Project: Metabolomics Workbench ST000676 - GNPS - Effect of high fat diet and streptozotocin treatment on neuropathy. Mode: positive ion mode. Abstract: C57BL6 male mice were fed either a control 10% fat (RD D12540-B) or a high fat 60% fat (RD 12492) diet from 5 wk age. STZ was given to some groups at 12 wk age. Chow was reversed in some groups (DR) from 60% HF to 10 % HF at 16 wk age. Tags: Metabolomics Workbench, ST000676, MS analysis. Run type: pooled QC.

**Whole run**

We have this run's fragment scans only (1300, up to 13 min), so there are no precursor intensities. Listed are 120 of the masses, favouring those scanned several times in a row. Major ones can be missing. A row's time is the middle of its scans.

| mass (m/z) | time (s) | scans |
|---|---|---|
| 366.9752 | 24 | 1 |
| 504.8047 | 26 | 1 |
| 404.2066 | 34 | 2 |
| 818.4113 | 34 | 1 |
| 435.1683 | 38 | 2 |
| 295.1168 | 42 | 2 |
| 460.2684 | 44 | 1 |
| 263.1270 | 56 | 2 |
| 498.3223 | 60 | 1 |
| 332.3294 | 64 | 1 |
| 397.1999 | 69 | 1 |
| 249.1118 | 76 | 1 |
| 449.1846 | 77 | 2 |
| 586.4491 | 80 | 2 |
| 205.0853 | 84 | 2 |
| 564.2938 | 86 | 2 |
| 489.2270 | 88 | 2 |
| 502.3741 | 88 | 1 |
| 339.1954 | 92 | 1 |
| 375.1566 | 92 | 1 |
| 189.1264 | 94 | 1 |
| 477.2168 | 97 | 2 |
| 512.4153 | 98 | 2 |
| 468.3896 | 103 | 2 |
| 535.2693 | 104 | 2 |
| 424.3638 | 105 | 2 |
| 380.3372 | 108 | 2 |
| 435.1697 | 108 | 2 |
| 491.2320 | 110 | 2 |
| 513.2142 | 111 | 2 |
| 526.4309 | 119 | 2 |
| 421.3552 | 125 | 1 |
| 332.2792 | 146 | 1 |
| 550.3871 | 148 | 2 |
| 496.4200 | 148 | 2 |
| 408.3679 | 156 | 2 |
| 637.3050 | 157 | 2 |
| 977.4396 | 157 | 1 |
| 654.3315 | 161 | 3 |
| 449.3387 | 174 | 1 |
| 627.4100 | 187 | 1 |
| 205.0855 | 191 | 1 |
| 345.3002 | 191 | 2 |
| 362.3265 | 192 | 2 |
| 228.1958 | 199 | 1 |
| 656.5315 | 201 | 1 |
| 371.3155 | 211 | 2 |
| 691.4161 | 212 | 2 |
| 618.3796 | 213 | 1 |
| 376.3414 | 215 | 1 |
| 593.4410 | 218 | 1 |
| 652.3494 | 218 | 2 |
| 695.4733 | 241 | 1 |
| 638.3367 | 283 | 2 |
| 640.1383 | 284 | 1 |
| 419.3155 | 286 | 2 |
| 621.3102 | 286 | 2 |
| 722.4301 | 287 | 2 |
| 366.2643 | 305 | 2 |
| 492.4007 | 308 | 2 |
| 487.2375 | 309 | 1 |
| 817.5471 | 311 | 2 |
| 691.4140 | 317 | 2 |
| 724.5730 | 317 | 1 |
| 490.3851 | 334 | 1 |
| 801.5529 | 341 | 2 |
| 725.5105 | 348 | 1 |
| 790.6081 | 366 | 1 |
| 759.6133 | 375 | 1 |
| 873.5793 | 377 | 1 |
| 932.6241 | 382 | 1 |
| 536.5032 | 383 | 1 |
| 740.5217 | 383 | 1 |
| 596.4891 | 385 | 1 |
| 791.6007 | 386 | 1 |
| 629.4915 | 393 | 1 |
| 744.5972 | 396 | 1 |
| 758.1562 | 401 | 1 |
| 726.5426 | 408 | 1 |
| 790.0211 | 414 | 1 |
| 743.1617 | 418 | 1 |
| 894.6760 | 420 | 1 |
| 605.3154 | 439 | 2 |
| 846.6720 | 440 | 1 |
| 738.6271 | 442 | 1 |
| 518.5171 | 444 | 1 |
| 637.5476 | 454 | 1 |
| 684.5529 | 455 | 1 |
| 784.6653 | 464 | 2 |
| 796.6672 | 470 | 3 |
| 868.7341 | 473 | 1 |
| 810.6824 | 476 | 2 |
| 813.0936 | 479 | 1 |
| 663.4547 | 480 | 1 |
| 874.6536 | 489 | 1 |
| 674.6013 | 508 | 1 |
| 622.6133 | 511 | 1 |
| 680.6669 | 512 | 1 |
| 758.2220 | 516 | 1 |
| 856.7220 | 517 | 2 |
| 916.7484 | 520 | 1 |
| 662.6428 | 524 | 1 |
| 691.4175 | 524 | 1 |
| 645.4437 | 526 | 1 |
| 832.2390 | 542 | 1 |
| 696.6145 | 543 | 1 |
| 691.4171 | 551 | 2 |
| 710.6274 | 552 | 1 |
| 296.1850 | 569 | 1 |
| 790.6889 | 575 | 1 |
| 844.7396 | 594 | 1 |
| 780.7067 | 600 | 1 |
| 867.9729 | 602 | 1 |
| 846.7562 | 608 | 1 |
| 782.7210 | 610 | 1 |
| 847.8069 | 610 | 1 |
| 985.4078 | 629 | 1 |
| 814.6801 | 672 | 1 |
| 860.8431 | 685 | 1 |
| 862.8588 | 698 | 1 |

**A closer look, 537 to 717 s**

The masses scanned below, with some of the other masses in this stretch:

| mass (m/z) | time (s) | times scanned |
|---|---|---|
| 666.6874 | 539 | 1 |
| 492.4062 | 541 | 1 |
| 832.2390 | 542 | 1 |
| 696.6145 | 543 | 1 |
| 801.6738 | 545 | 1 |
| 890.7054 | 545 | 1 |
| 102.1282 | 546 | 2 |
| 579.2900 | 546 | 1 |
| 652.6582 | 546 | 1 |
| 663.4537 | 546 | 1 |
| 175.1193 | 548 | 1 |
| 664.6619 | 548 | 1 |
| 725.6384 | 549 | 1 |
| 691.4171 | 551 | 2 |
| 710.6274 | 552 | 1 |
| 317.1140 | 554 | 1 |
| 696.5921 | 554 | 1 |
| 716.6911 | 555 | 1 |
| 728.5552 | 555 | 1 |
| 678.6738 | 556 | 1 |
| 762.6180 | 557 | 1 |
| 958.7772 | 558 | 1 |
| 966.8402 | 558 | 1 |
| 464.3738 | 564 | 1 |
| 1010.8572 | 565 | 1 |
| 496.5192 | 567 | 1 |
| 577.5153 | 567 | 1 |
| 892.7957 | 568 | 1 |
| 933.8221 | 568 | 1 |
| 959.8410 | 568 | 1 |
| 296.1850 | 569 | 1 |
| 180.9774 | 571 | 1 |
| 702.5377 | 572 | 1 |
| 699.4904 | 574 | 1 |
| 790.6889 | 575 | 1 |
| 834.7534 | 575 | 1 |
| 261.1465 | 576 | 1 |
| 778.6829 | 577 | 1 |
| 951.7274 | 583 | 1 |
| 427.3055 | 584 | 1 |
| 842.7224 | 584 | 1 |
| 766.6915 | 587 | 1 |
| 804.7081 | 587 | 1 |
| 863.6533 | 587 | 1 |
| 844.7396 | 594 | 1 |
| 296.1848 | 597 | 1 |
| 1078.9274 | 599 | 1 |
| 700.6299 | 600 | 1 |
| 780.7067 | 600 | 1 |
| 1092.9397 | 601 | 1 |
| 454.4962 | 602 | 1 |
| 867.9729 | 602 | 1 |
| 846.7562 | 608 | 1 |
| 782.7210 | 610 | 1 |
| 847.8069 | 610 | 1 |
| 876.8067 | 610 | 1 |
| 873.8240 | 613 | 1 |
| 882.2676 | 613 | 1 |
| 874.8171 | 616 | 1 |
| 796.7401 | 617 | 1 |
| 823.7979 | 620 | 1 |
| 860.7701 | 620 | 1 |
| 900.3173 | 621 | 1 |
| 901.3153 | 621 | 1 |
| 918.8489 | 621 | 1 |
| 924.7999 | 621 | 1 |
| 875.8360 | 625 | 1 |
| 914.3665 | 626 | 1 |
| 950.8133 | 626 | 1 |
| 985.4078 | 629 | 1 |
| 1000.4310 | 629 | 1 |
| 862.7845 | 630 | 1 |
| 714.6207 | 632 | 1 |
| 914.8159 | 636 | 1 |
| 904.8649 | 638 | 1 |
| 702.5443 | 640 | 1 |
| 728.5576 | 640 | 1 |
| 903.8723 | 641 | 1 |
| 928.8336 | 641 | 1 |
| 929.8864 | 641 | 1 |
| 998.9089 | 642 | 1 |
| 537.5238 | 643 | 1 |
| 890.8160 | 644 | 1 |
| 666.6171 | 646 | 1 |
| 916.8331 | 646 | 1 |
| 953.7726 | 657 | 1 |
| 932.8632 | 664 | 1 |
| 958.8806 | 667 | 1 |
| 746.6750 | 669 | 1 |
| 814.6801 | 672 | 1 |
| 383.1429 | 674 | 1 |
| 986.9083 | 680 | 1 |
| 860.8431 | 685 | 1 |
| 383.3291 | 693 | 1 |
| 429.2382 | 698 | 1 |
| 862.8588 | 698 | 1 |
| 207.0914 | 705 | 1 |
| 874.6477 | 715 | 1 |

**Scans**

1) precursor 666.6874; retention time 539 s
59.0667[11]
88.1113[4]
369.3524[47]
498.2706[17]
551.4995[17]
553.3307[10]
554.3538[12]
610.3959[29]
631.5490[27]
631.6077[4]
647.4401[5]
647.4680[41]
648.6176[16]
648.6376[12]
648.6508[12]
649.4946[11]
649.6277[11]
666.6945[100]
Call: Likely inorganic or metal-containing ion. This scan alone may not settle the call. Confidence 0.66.

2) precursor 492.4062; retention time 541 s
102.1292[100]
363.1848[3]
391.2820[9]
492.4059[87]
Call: Tentative composition C30H54NO4+. This scan alone may not settle the call.

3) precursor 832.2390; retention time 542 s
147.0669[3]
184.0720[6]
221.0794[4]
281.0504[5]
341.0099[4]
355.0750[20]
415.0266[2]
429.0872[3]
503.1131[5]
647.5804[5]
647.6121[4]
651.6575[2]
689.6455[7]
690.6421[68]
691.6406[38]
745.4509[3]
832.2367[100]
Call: Likely siloxane background ion. This scan alone may not settle the call. Confidence 0.93.

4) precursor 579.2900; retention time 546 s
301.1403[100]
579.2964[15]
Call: Ion formula C32H44NaO8+; adduct and structure open. This scan alone may not settle the call. Confidence 0.93.
Peak formulas, by exact mass: 579.2964 C32H44NaO8+ precursor | 301.1403 C16H22NaO4+

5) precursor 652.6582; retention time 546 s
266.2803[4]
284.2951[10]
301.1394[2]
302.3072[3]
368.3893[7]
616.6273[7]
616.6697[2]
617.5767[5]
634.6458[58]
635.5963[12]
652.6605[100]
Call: [M+H]+ of Cer 42:0;O2, C42H85NO3. This scan alone may not settle the call. Confidence 0.93.
Peak formulas, by exact mass: 652.6605 C42H86NO3+ precursor | 634.6458 C42H84NO2+ (loss of H2O) | 368.3893 C24H50NO+ | 284.2951 C18H38NO+

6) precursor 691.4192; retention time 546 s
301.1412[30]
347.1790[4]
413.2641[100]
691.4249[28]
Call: Tentative composition C40H60NaO8+. This scan alone may not settle the call. Confidence 0.75.
Peak formulas, by exact mass: 691.4249 C40H60NaO8+ precursor | 413.2641 C24H38NaO4+ | 347.1790 C27H23+

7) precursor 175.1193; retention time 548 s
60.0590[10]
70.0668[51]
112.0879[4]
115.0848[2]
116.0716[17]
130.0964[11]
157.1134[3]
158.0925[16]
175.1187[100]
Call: Ion formula C6H15N4O2+; adduct and structure open. This scan alone may not settle the call.

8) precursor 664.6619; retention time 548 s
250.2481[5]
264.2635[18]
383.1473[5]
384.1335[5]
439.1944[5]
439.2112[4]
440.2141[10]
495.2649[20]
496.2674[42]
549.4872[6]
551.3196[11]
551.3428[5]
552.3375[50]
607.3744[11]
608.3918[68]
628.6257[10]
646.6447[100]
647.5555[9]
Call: Likely formula C43H85NO3 ([M+H]+, ion C43H86NO3+).

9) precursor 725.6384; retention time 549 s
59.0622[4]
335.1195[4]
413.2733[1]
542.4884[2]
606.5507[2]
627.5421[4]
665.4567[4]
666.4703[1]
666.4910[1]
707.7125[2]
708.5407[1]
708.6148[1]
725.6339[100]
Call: Ion formula C43H85N2O6+; adduct and structure open. This ion alone may not settle the call.

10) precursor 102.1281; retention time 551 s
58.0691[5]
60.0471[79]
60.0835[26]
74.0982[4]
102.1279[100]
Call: Tentative composition C6H16N+.

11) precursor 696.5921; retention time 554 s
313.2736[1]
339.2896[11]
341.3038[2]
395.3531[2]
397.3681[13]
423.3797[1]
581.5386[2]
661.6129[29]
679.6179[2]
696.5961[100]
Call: Tentative composition C45H78NO4+. This scan alone may not settle the call.

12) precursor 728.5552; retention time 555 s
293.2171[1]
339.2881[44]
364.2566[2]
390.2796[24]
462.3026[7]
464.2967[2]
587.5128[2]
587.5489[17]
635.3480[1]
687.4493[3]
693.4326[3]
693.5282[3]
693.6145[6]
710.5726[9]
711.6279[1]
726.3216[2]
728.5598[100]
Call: Probably PE O-36:3, C41H78NO7P, as [M+H]+. Confidence 0.73.
Peak formulas, by exact mass: 728.5598 C41H79NO7P+ precursor | 587.5489 C36H76O3P+ (loss of C5H3NO4) | 587.5128 C35H72O4P+ (loss of C6H7NO3) | 390.2796 C27H36NO+ | 339.2881 C21H39O3+

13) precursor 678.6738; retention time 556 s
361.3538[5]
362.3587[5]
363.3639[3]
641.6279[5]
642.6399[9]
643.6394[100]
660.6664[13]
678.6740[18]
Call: A weak lead: Cer 44:1;O2, C44H87NO3, [M+H]+. Confidence 0.65.
Peak formulas, by exact mass: 678.6740 C44H88NO3+ precursor | 660.6664 C44H86NO2+ (loss of H2O) | 643.6394 C44H83O2+ (loss of H2O + NH3)

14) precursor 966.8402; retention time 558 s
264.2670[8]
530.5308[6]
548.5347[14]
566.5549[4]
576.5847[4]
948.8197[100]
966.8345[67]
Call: Likely formula C58H111NO9 ([M+H]+, ion C58H112NO9+). Confidence 0.97.
Candidates for C58H111NO9 [M+H]+, with the chance of each: CCCCCCCCCCCCCC=CC(O)C(COC1OC(CO)C(O)C(O)C1OC(=O)CCCCCCCCCCCCCCC)NC(=O)CCCCCCCCCCCCCCCCC (in silico) (17%) | CCCCCCCCCCCCCC=CC(O)C(COC1OC(COC(=O)CCCCCCCCCCCCCCC)C(O)C(O)C1O)NC(=O)CCCCCCCCCCCCCCCCC (in silico) (3%) | none of these (80%)
Peak formulas, by exact mass: 966.8345 C58H112NO9+ precursor | 948.8197 C58H110NO8+ (loss of H2O) | 264.2670 C18H34N+

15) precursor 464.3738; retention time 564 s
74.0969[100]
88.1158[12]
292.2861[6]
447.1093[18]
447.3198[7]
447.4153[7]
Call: Ion formula C28H50NO4+; adduct and structure open. This scan alone may not settle the call. Confidence 0.95.
Peak formulas, by exact mass: 74.0969 C4H12N+

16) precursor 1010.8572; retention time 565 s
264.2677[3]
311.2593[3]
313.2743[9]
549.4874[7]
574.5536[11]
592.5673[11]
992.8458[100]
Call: Likely formula C60H115NO10 ([M+H]+, ion C60H116NO10+). Confidence 0.96. Class: Sphingolipids.
Candidates for C60H115NO10 [M+H]+, with the chance of each: CCCCCCCCCCCCCC=CC(O)C(COC1OC(CO)C(O)C(O)C1OC(=O)CCCCCCCCCCCCCCC)NC(=O)C(O)CCCCCCCCCCCCCCCCCC (27%) | CCCCCCCCCCCC=CC(O)C(COC1OC(CO)C(O)C(O)C1OC(=O)CCCCCCCCCCCCCCC)NC(=O)C(O)CCCCCCCCCCCCCCCCCCCC (3%) | none of these (70%)
Peak formulas, by exact mass: 992.8458 C60H114NO9+ (loss of H2O) | 592.5673 C38H74NO3+ | 574.5536 C38H72NO2+ | 313.2743 C19H37O3+

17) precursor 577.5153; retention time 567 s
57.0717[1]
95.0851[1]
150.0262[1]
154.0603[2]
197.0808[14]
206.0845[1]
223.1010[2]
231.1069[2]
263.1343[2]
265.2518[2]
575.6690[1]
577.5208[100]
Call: Fragments with one fitting formula: 154.0603 C6H8N3O2+, 95.0851 C7H11+. Formula: undetermined. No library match.

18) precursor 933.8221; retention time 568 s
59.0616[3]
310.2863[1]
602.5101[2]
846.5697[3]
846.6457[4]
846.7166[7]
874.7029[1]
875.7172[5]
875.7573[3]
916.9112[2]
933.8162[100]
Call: Ion formula C57H109N2O7+; adduct and structure open. This ion alone may not settle the call.

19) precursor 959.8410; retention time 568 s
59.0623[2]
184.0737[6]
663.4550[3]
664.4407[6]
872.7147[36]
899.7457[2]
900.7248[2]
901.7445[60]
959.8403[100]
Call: Tentative composition C59H111N2O7+. This ion alone may not settle the call.

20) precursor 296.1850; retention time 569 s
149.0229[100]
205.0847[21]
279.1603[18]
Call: Likely Dibutyl phthalate, CCCCOC(=O)c1ccccc1C(=O)OCCCC or a close isomer (C16H22O4, [M+NH4]+). Confidence 0.90. Class: Benzene and substituted derivatives.
Candidates for C16H22O4 [M+NH4]+, with the chance of each: Dibutyl phthalate, CCCCOC(=O)c1ccccc1C(=O)OCCCC (45%) | Diisobutyl phthalate, CC(C)COC(=O)c1ccccc1C(=O)OCC(C)C (3%) | none of these (52%)
Peak formulas, by exact mass: 279.1603 C16H23O4+ (loss of NH3) | 149.0229 C8H5O3+

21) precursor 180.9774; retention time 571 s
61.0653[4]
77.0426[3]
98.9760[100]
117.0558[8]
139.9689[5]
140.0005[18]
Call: Likely inorganic or metal-containing ion. Confidence 0.80.

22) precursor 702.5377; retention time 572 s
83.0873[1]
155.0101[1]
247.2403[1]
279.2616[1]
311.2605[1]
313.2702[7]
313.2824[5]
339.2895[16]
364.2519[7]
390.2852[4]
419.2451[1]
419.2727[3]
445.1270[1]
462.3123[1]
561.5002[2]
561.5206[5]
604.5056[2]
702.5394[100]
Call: Likely formula C39H76NO7P ([M+H]+, ion C39H77NO7P+). Confidence 0.76. Class: Glycerophospholipids.
Peak formulas, by exact mass: 702.5394 C39H77NO7P+ precursor | 604.5056 C34H71NO5P+ (loss of C5H6O2) | 561.5206 C37H69O3+ (loss of C2H8NO4P) | 561.5002 C33H70O4P+ (loss of C6H7NO3) | 339.2895 C21H39O3+ | 247.2403 C18H31+ | 155.0101 C3H8O5P+

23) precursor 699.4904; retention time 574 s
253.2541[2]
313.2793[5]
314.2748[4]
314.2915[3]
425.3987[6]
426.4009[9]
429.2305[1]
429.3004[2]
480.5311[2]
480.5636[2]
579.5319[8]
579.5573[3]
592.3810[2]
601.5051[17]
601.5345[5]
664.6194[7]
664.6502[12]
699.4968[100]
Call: Tentative composition C37H73NaO8P+. This scan alone may not settle the call.

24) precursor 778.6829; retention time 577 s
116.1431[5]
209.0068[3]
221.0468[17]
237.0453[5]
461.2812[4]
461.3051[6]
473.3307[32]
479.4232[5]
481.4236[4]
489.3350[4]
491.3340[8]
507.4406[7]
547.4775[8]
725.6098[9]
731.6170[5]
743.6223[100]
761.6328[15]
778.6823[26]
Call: Tentative composition C48H90NO6+. The selected precursor is its M+2 isotope peak.

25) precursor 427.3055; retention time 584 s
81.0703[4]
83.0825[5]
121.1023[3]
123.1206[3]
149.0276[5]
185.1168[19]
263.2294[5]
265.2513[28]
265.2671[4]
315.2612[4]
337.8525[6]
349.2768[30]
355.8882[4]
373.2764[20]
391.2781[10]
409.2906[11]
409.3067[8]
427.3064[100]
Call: Tentative composition C24H43O6+. This scan alone may not settle the call.

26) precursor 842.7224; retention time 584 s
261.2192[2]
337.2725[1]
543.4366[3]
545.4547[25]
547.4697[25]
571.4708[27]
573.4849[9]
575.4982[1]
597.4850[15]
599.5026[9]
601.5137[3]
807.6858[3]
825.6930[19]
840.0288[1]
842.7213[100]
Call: Lipid: TG 50:5 (C53H92O6, [M+NH4]+). Only the total of carbons and double bonds is known.
Peak formulas, by exact mass: 842.7213 C53H96NO6+ precursor | 825.6930 C53H93O6+ (loss of NH3) | 807.6858 C53H91O5+ (loss of H2O + NH3) | 601.5137 C39H69O4+ | 599.5026 C39H67O4+ | 597.4850 C39H65O4+ | 573.4849 C37H65O4+ | 571.4708 C37H63O4+ | 547.4697 C35H63O4+ | 545.4547 C35H61O4+ | 543.4366 C35H59O4+ | 261.2192 C18H29O+

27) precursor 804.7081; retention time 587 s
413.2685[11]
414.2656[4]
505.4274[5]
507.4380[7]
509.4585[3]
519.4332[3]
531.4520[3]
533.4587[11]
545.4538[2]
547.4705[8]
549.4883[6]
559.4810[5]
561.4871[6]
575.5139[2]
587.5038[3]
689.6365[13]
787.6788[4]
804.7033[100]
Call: Ion formula C50H94NO6+; adduct and structure open. Confidence 0.98. Class: Glycerolipids.
Peak formulas, by exact mass: 804.7033 C50H94NO6+ precursor | 787.6788 C50H91O6+ (loss of NH3) | 587.5038 C38H67O4+ | 561.4871 C36H65O4+ | 549.4883 C35H65O4+ | 547.4705 C35H63O4+ | 545.4538 C35H61O4+ | 533.4587 C34H61O4+ | 509.4585 C32H61O4+ | 507.4380 C32H59O4+ | 505.4274 C32H57O4+ | 413.2685 C26H37O4+

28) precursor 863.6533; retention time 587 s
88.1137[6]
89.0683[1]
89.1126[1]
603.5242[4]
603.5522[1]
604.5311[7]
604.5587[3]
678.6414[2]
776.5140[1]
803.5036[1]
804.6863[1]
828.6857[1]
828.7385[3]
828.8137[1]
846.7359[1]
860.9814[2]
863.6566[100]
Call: Elutes with scan 26, and together they fit one molecule, C53H92O6, as [M+NH4]+ there and [M+K]+ here. So this ion is probably C53H92KO6+.

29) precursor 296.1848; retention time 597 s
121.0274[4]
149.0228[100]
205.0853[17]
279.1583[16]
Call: Likely Dibutyl phthalate, CCCCOC(=O)c1ccccc1C(=O)OCCCC or a close isomer (C16H22O4, [M+NH4]+). Confidence 0.90. Class: Benzene and substituted derivatives.
Candidates for C16H22O4 [M+NH4]+, with the chance of each: Dibutyl phthalate, CCCCOC(=O)c1ccccc1C(=O)OCCCC (45%) | Diisobutyl phthalate, CC(C)COC(=O)c1ccccc1C(=O)OCC(C)C (3%) | none of these (52%)
Peak formulas, by exact mass: 279.1583 C16H23O4+ (loss of NH3) | 149.0228 C8H5O3+

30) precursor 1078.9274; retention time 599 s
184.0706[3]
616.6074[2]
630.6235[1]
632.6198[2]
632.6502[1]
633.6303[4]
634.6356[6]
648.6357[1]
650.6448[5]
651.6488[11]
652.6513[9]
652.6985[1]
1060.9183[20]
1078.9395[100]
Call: Tentative composition C65H124NO10+. This scan alone may not settle the call.

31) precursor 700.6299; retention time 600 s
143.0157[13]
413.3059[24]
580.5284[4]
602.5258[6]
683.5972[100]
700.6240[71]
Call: Tentatively octadecyl 3-(3-octadecoxy-3-oxopropyl)sulfanylpropanoate, CCCCCCCCCCCCCCCCCCOC(=O)CCSCCC(=O)OCCCCCCCCCCCCCCCCCC or a related isomer (C42H82O4S, [M+NH4]+). Confidence 0.52.
Peak formulas, by exact mass: 700.6240 C42H86NO4S+ precursor | 683.5972 C42H83O4S+ (loss of NH3) | 143.0157 C6H7O2S+

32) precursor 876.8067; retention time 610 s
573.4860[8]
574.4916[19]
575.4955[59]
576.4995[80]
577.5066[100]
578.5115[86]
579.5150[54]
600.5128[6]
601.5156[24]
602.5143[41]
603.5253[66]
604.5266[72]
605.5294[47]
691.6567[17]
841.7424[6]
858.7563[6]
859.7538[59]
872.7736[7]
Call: Formula: undetermined. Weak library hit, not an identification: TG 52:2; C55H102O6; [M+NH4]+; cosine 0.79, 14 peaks.

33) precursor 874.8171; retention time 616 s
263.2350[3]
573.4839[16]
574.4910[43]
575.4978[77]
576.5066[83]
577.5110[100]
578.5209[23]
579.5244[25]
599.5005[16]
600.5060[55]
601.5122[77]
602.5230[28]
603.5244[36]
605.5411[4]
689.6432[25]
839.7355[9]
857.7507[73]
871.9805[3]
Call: Tentative composition C56H108NO5+.

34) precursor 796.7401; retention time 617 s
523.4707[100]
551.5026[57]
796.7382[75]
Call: Likely formula C49H94O6 ([M+NH4]+, ion C49H98NO6+). Confidence 0.97. Class: Glycerolipids.
Peak formulas, by exact mass: 796.7382 C49H98NO6+ precursor | 551.5026 C35H67O4+ | 523.4707 C33H63O4+

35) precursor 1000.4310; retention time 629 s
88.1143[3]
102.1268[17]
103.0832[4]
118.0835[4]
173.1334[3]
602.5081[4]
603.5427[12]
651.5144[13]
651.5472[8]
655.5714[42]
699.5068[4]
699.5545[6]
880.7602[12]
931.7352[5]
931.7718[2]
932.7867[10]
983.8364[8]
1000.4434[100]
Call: Fragments with one fitting formula: 173.1334 C13H17+, 102.1268 C6H16N+. Formula: undetermined. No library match.

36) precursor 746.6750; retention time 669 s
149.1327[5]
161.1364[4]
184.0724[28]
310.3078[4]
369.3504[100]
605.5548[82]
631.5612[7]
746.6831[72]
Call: Ion formula C51H88NO2+; adduct and structure open. Confidence 1.00. Class: Steroids and steroid derivatives.
Peak formulas, by exact mass: 746.6831 C51H88NO2+ precursor | 605.5548 C42H71NO+• | 369.3504 C27H45+ | 149.1327 C11H17+

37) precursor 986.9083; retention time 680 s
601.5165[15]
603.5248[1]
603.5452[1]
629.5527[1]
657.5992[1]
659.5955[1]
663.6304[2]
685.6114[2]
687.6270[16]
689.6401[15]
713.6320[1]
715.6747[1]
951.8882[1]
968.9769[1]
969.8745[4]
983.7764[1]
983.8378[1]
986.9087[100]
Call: Ion formula C63H120NO6+; adduct and structure open. Confidence 1.00. Class: Glycerolipids.
Peak formulas, by exact mass: 986.9087 C63H120NO6+ precursor | 715.6747 C44H91O6+ | 689.6401 C45H85O4+ | 687.6270 C45H83O4+ | 685.6114 C45H81O4+ | 663.6304 C43H83O4+ | 659.5955 C43H79O4+ | 657.5992 C40H81O6+ | 629.5527 C41H73O4+ | 601.5165 C39H69O4+

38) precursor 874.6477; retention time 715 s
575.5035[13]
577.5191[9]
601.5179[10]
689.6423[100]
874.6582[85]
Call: Ion formula C48H93NO10P+; adduct and structure open. Confidence 0.98. Class: Glycerophospholipids.
Peak formulas, by exact mass: 874.6582 C48H93NO10P+ precursor | 689.6423 C45H85O4+ (loss of C3H8NO6P) | 601.5179 C39H69O4+ | 577.5191 C37H69O4+ | 575.5035 C37H67O4+

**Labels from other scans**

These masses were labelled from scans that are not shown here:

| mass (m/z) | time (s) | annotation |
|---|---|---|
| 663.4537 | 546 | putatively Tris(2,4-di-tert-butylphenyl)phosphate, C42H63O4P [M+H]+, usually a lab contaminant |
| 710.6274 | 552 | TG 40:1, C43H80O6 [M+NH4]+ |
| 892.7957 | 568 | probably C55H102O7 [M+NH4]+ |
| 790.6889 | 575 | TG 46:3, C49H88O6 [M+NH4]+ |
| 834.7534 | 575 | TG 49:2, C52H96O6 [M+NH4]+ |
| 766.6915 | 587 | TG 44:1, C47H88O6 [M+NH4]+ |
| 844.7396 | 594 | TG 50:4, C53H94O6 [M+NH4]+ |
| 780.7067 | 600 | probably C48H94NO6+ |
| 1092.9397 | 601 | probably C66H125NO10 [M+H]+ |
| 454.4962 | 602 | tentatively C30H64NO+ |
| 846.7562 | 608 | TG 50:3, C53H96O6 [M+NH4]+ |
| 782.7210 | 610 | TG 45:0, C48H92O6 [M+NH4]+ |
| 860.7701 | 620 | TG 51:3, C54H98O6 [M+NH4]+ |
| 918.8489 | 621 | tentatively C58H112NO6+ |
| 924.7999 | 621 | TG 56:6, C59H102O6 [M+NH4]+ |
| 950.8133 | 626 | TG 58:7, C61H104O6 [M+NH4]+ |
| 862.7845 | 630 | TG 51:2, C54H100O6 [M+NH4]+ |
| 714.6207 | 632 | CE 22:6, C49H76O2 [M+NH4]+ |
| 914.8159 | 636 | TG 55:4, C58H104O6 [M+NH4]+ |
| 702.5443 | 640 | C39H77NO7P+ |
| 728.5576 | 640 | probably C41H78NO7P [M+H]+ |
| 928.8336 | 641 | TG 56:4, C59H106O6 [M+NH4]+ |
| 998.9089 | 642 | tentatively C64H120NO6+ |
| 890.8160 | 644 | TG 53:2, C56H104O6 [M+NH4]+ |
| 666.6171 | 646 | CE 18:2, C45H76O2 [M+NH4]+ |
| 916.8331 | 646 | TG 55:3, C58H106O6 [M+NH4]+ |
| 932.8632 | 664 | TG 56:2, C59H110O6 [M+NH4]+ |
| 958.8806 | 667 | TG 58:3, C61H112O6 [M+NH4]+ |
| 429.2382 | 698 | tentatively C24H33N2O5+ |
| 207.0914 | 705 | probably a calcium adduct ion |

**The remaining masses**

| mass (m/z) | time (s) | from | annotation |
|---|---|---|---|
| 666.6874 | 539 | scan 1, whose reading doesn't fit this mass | unassigned |
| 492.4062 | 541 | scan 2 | tentatively C30H54NO4+ |
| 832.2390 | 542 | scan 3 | probably a siloxane background ion |
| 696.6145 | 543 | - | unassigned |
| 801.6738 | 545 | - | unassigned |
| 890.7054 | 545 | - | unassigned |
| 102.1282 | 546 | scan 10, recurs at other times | tentatively C6H16N+ (perhaps background, or a peak's tail) |
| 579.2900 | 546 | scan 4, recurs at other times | probably C32H44NaO8+ (perhaps background, or a peak's tail) |
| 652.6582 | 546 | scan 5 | likely Cer 42:0;O2, C42H85NO3 [M+H]+ |
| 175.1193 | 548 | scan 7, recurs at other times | probably C6H15N4O2+ (perhaps background, or a peak's tail) |
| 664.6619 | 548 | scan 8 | probably C43H85NO3 [M+H]+ |
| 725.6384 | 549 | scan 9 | probably C43H85N2O6+ |
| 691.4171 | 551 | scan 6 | tentatively C40H60NaO8+ |
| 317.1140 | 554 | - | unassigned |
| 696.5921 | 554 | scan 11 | tentatively C45H78NO4+ |
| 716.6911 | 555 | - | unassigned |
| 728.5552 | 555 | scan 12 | likely PE O-36:3, C41H78NO7P [M+H]+ |
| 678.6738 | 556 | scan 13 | tentatively Cer 44:1;O2, C44H87NO3 [M+H]+ |
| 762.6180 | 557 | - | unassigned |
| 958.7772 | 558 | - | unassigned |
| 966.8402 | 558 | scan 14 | probably C58H111NO9 [M+H]+ |
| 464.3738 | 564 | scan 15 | probably C28H50NO4+ |
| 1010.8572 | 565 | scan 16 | probably C60H115NO10 [M+H]+ |
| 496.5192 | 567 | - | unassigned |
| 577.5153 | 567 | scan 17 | unassigned |
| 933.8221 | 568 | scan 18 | probably C57H109N2O7+ |
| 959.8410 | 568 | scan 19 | tentatively C59H111N2O7+ |
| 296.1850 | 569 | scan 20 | likely Dibutyl phthalate or an isomer, C16H22O4 [M+NH4]+, usually a lab contaminant |
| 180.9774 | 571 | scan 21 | probably an inorganic or metal-containing ion |
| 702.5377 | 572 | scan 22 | probably C39H76NO7P [M+H]+ |
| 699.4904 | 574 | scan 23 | tentatively C37H73NaO8P+ |
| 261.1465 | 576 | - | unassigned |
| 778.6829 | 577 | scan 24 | perhaps an isotope peak of C48H90NO6+ |
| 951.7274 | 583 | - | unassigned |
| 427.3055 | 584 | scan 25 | tentatively C24H43O6+ |
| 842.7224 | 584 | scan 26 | TG 50:5, C53H92O6 [M+NH4]+ |
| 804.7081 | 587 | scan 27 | C50H94NO6+ |
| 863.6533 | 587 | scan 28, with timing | probably [M+K]+ of the molecule that gives 842.7224 (TG 50:5) |
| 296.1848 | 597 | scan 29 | likely Dibutyl phthalate or an isomer, C16H22O4 [M+NH4]+, usually a lab contaminant |
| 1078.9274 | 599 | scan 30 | tentatively C65H124NO10+ |
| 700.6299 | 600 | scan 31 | tentatively octadecyl 3-(3-octadecoxy-3-oxopropyl)sulfanylpropanoate or an isomer, C42H82O4S [M+NH4]+, usually a lab contaminant |
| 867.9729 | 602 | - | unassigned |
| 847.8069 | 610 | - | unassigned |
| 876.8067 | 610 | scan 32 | unassigned |
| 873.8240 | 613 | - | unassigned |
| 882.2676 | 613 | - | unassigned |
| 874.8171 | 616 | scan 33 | tentatively C56H108NO5+ |
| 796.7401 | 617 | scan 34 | probably C49H94O6 [M+NH4]+ |
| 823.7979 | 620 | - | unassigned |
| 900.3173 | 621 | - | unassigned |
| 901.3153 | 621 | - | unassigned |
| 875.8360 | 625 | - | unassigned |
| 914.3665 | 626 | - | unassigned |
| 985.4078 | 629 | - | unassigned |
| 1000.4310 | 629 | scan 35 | unassigned |
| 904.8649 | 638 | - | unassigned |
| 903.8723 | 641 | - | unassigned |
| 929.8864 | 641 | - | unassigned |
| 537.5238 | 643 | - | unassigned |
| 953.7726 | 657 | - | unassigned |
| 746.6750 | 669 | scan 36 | C51H88NO2+ |
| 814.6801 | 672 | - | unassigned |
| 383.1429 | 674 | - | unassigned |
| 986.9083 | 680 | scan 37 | C63H120NO6+ |
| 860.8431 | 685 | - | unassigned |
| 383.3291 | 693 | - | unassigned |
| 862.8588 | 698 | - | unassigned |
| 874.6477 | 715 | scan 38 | C48H93NO10P+ |

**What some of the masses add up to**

- At 584 s, 2 masses probably come from one molecule, TG 50:5 (C53H92O6): 842.7224 [M+NH4]+ and 863.6533 [M+K]+.